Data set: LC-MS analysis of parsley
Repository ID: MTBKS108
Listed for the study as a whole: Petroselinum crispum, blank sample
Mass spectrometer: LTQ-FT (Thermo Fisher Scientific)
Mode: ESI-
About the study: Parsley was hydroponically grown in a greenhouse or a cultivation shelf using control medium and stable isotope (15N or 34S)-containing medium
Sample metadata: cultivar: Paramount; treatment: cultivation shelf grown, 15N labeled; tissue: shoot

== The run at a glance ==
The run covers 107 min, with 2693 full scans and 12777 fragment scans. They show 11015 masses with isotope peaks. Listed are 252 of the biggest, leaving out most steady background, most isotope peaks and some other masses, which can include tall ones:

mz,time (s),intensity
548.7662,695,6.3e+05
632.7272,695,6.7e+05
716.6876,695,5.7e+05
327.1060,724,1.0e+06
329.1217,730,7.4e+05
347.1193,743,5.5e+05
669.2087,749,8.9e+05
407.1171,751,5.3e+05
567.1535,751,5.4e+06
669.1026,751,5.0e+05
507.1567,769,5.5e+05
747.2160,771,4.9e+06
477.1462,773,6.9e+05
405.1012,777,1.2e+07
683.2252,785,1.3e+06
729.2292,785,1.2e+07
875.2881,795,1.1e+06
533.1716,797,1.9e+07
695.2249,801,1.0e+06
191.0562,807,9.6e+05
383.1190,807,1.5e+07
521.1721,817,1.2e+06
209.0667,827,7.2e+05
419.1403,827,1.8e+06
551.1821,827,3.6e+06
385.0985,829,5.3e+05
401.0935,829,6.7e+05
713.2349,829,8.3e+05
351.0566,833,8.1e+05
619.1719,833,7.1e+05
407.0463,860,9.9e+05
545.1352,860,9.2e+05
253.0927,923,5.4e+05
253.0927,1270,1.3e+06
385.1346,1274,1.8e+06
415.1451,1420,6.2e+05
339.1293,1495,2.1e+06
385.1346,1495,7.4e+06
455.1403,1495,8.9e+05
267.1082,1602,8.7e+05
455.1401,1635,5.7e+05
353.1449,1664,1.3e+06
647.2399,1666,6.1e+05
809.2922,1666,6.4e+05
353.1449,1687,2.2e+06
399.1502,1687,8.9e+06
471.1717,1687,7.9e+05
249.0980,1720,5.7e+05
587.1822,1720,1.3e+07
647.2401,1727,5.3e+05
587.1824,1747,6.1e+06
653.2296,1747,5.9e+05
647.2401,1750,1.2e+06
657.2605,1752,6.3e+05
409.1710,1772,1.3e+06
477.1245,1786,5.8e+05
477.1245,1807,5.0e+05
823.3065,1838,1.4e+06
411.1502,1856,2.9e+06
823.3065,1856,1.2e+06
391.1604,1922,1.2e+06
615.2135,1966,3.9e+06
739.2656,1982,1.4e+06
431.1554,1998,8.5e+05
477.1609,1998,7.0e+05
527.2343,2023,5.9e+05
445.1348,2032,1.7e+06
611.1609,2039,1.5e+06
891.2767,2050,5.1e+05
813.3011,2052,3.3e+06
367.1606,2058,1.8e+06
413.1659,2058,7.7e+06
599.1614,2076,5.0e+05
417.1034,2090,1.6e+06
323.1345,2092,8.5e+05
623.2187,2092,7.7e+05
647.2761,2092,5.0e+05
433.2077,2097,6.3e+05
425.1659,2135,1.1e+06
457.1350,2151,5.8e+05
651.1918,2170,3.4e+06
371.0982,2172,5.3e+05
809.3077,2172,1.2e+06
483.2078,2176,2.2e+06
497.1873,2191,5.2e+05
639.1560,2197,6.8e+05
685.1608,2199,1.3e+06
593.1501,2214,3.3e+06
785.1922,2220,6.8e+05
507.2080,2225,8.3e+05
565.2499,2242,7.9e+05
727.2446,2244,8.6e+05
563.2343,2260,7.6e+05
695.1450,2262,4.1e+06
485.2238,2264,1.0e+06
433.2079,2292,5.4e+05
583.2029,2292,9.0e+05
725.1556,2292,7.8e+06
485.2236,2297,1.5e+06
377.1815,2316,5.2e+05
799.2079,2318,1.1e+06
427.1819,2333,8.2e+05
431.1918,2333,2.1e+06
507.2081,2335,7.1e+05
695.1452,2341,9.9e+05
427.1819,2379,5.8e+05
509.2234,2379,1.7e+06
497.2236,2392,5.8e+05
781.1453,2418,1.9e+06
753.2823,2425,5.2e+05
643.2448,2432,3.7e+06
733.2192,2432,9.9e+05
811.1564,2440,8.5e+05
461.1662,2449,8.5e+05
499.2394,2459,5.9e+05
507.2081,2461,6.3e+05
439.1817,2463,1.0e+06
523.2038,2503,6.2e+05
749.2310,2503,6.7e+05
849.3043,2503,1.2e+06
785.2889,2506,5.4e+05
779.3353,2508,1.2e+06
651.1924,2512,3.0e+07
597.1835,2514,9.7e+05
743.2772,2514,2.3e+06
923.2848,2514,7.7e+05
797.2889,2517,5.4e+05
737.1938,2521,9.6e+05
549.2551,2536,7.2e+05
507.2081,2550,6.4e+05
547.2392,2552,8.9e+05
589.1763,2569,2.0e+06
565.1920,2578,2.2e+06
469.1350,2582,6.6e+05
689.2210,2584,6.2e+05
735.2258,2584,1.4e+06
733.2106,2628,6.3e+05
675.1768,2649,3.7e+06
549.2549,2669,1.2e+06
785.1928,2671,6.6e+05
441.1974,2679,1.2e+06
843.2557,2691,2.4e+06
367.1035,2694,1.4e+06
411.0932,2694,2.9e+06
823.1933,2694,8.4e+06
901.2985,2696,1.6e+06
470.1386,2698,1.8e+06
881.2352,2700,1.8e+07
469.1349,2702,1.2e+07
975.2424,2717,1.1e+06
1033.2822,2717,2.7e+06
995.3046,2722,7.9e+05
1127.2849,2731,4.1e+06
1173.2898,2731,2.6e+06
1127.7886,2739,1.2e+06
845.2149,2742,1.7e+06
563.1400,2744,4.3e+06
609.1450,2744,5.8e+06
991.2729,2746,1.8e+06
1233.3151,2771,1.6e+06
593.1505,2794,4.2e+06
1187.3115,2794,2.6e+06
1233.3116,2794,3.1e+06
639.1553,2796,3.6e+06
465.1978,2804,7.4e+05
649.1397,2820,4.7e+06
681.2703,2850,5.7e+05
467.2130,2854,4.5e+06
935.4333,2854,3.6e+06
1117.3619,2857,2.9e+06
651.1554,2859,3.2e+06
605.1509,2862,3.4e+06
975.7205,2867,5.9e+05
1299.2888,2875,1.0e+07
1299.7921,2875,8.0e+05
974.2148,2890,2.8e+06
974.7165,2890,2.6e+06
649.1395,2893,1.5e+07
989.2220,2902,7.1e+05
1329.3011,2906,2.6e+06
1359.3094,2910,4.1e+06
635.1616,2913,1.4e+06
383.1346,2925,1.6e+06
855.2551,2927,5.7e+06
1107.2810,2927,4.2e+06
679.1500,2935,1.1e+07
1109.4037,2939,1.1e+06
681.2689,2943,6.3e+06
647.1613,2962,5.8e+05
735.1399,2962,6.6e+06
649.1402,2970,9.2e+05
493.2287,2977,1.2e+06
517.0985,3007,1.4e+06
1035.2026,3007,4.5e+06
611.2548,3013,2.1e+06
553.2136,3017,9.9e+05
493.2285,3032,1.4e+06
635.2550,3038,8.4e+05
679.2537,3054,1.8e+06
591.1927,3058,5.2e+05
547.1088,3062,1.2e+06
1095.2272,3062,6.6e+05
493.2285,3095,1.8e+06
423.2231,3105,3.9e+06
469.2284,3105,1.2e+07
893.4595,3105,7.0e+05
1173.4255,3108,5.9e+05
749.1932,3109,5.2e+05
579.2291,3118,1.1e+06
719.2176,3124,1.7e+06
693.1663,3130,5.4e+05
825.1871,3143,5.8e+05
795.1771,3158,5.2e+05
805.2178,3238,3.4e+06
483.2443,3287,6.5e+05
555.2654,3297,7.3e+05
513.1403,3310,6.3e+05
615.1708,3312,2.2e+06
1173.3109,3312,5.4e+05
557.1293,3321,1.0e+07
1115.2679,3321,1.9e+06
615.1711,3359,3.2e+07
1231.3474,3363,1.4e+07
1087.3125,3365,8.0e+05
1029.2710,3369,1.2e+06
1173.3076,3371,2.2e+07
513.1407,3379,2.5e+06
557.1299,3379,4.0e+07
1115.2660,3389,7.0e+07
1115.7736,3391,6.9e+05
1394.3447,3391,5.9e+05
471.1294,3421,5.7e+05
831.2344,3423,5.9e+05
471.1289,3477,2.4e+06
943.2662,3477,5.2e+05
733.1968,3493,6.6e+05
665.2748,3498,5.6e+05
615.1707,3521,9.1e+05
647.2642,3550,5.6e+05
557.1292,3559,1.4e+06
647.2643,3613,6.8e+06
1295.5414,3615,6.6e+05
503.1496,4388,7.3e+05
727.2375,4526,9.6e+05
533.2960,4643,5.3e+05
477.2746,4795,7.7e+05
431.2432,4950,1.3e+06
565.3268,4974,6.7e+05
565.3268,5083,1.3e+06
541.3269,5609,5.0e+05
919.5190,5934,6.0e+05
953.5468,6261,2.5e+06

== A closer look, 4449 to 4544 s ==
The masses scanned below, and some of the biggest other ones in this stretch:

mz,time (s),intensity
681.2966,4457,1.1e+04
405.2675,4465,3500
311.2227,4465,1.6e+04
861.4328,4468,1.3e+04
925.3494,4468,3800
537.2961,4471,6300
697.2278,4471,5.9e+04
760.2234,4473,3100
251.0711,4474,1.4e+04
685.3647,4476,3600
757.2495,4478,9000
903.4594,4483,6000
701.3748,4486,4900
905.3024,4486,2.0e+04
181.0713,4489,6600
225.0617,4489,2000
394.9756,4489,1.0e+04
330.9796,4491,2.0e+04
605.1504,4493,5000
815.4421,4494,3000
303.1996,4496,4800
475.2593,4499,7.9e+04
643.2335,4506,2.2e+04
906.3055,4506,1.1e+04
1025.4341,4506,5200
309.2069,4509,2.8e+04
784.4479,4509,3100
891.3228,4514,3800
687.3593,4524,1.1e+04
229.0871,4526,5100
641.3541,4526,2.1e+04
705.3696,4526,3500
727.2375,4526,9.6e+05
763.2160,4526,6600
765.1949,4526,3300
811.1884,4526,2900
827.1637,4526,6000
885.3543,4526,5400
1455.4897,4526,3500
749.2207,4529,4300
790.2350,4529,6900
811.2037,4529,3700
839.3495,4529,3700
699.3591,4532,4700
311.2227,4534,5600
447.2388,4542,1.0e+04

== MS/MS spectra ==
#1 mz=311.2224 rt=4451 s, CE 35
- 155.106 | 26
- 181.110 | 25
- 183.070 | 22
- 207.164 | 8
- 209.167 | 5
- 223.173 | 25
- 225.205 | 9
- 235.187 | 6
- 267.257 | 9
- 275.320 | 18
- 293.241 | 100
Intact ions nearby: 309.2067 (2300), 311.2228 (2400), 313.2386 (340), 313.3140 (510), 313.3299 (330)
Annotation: Best ion formula, uncertain: C18H31O4-. This scan alone may not settle the call. Some main peaks are unassigned, so the spectrum may be mixed.

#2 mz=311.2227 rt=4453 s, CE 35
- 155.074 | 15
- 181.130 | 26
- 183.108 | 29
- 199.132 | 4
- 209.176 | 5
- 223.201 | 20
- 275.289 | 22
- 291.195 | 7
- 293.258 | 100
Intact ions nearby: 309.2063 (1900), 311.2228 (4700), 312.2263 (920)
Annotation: Best ion formula, uncertain: C18H31O4-. Some main peaks are unassigned, so the spectrum may be mixed.

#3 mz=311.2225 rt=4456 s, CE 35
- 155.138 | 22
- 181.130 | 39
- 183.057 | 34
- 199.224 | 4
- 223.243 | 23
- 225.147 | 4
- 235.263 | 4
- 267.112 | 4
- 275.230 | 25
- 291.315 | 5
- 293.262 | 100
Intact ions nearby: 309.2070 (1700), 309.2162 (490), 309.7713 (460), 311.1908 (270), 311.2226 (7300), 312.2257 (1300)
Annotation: Best ion formula, uncertain: C18H31O4-. Some main peaks are unassigned, so the spectrum may be mixed.

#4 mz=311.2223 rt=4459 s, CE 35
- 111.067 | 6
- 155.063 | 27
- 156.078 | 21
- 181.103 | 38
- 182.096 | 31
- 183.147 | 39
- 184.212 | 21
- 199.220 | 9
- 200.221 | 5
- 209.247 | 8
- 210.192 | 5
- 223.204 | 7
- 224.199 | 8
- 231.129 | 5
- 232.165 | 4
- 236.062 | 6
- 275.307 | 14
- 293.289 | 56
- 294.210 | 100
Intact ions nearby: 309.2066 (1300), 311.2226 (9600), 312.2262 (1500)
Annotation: Best ion formula, uncertain: C18H31O4-. Some main peaks are unassigned, so the spectrum may be mixed.

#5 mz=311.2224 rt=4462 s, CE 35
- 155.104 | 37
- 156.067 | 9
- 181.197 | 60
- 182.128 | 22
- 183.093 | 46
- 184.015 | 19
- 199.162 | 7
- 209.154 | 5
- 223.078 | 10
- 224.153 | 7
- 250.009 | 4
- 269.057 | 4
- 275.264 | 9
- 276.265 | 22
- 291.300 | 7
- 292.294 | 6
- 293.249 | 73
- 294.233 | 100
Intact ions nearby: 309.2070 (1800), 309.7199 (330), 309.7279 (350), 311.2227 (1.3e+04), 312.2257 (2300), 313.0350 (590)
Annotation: Best ion formula, uncertain: C18H31O4-. Some main peaks are unassigned, so the spectrum may be mixed.

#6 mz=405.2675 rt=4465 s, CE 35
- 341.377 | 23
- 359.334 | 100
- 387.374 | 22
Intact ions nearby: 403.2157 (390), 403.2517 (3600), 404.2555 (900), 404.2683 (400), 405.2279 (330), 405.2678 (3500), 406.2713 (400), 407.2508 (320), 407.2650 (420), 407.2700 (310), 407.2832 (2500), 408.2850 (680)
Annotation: Best ion formula, uncertain: C21H41O5S-. This scan alone may not settle the call. Some main peaks are unassigned, so the spectrum may be mixed.

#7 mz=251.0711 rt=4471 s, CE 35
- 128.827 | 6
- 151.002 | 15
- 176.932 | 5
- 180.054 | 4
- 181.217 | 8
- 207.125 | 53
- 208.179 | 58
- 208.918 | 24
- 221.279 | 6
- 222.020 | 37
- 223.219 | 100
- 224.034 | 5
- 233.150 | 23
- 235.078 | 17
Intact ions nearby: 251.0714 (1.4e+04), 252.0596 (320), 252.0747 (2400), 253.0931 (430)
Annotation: Best ion formula, uncertain: C16H11O3-.

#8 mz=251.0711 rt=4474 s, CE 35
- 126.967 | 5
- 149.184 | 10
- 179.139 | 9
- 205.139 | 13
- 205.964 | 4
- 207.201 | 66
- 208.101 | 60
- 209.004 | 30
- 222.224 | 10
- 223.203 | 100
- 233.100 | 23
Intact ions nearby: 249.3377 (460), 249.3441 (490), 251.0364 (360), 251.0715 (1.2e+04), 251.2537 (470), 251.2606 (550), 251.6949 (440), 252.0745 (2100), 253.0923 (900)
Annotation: Composition C16H11O3-; not identified further. This scan alone may not settle the call.

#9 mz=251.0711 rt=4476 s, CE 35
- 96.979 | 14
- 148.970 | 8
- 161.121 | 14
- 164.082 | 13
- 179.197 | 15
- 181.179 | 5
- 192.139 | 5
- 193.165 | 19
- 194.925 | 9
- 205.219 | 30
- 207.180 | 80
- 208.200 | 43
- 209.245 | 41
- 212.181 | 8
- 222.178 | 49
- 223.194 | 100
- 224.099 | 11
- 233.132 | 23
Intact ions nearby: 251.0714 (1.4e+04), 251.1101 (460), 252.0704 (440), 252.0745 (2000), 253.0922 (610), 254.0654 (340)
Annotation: Composition C16H11O3-; not identified further. This scan alone may not settle the call.

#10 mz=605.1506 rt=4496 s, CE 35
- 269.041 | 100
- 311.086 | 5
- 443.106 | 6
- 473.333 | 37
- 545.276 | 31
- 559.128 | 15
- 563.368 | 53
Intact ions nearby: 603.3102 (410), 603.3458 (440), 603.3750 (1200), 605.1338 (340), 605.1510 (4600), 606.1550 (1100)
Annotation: Best ion formula, uncertain: C28H29O15-. Some main peaks are unassigned, so the spectrum may be mixed.

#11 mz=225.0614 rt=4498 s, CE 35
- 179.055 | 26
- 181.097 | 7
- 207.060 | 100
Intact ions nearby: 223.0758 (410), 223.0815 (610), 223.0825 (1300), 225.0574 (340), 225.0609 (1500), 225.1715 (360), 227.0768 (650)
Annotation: Composition C7H13O8-; not identified further. Some main peaks are unassigned, so the spectrum may be mixed.

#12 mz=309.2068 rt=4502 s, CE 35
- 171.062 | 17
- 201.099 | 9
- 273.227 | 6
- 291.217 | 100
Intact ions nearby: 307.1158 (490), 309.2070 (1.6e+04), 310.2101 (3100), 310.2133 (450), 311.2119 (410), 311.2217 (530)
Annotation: Composition C18H29O4-; not identified further. This scan alone may not settle the call. Some main peaks are unassigned, so the spectrum may be mixed.

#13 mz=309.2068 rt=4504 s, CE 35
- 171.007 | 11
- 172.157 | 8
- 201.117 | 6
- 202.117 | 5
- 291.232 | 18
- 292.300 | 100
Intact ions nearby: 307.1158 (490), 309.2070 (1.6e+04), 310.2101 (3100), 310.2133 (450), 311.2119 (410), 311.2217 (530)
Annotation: Composition C18H29O4-; not identified further. This scan alone may not settle the call. Some main peaks are unassigned, so the spectrum may be mixed.

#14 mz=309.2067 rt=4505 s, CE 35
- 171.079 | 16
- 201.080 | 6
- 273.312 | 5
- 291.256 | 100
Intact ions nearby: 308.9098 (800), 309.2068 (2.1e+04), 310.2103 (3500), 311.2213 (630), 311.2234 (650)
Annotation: Composition C18H29O4-; not identified further. This scan alone may not settle the call. Some main peaks are unassigned, so the spectrum may be mixed.

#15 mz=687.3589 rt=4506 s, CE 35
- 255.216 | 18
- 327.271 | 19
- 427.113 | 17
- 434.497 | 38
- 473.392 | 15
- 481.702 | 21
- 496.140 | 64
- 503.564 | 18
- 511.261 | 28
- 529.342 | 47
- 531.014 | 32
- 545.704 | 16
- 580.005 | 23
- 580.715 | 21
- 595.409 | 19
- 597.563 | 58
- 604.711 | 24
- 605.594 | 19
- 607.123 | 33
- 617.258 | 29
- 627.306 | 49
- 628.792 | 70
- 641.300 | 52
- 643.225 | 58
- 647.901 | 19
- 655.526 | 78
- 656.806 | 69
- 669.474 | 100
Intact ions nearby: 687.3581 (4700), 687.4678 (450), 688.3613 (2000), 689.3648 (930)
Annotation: Best ion formula, uncertain: C34H55O14-. Some main peaks are unassigned, so the spectrum may be mixed.

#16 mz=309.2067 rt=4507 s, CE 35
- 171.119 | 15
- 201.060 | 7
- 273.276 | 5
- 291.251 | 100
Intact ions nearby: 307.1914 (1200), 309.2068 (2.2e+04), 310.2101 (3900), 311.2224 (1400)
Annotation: Composition C18H29O4-; not identified further. This scan alone may not settle the call. Some main peaks are unassigned, so the spectrum may be mixed.

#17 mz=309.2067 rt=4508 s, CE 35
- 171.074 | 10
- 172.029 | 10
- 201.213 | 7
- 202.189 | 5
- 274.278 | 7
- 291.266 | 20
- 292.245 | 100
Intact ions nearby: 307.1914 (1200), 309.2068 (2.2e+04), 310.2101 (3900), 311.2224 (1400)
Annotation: Composition C18H29O4-; not identified further. This scan alone may not settle the call. Some main peaks are unassigned, so the spectrum may be mixed.

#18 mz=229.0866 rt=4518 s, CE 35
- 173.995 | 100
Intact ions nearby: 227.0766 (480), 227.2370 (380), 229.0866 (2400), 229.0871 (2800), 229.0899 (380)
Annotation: Best ion formula, uncertain: C14H13O3-. This scan alone may not settle the call. Some main peaks are unassigned, so the spectrum may be mixed. The spectrum may be mixed.

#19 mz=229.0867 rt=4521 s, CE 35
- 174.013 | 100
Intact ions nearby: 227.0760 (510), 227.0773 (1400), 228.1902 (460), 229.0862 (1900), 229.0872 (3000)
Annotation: Best ion formula, uncertain: C14H13O3-. This scan alone may not settle the call. Some main peaks are unassigned, so the spectrum may be mixed.

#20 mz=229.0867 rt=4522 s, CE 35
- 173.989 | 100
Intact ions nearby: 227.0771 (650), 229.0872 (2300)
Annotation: Best ion formula, uncertain: C14H13O3-. This scan alone may not settle the call. Some main peaks are unassigned, so the spectrum may be mixed.

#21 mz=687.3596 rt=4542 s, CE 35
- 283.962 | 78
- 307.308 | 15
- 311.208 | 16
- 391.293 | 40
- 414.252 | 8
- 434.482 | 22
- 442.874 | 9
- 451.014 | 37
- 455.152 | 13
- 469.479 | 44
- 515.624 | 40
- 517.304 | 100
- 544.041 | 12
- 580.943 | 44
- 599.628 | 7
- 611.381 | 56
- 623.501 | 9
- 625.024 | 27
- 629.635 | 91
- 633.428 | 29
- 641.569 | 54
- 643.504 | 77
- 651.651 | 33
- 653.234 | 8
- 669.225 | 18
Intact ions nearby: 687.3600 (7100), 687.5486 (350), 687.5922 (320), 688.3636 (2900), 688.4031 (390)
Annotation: Best ion formula, uncertain: C34H55O14-. Some main peaks are unassigned, so the spectrum may be mixed.

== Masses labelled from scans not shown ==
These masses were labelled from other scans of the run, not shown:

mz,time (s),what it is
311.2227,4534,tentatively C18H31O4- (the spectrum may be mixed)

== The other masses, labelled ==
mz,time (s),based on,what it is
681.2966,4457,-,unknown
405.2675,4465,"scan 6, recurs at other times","tentatively C21H41O5S- (the spectrum may be mixed) (perhaps background, or a peak's tail)"
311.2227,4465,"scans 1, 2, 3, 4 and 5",tentatively C18H31O4- (the spectrum may be mixed)
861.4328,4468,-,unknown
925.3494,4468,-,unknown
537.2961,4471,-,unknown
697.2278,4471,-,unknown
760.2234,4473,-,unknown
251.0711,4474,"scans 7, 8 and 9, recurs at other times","tentatively C16H11O3- (perhaps background, or a peak's tail)"
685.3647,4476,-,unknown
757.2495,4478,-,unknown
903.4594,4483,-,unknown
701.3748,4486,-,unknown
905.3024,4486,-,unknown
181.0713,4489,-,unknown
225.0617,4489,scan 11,probably C7H13O8- (the spectrum may be mixed)
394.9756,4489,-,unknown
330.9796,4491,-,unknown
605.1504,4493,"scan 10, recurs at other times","tentatively C28H29O15- (the spectrum may be mixed) (perhaps background, or a peak's tail)"
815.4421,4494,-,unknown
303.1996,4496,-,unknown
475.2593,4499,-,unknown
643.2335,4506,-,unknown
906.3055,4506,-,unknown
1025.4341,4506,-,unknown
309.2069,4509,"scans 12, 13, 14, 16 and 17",probably C18H29O4- (the spectrum may be mixed)
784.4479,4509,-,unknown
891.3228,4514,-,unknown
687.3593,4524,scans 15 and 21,tentatively C34H55O14- (the spectrum may be mixed)
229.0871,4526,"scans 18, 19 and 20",tentatively C14H13O3- (the spectrum may be mixed)
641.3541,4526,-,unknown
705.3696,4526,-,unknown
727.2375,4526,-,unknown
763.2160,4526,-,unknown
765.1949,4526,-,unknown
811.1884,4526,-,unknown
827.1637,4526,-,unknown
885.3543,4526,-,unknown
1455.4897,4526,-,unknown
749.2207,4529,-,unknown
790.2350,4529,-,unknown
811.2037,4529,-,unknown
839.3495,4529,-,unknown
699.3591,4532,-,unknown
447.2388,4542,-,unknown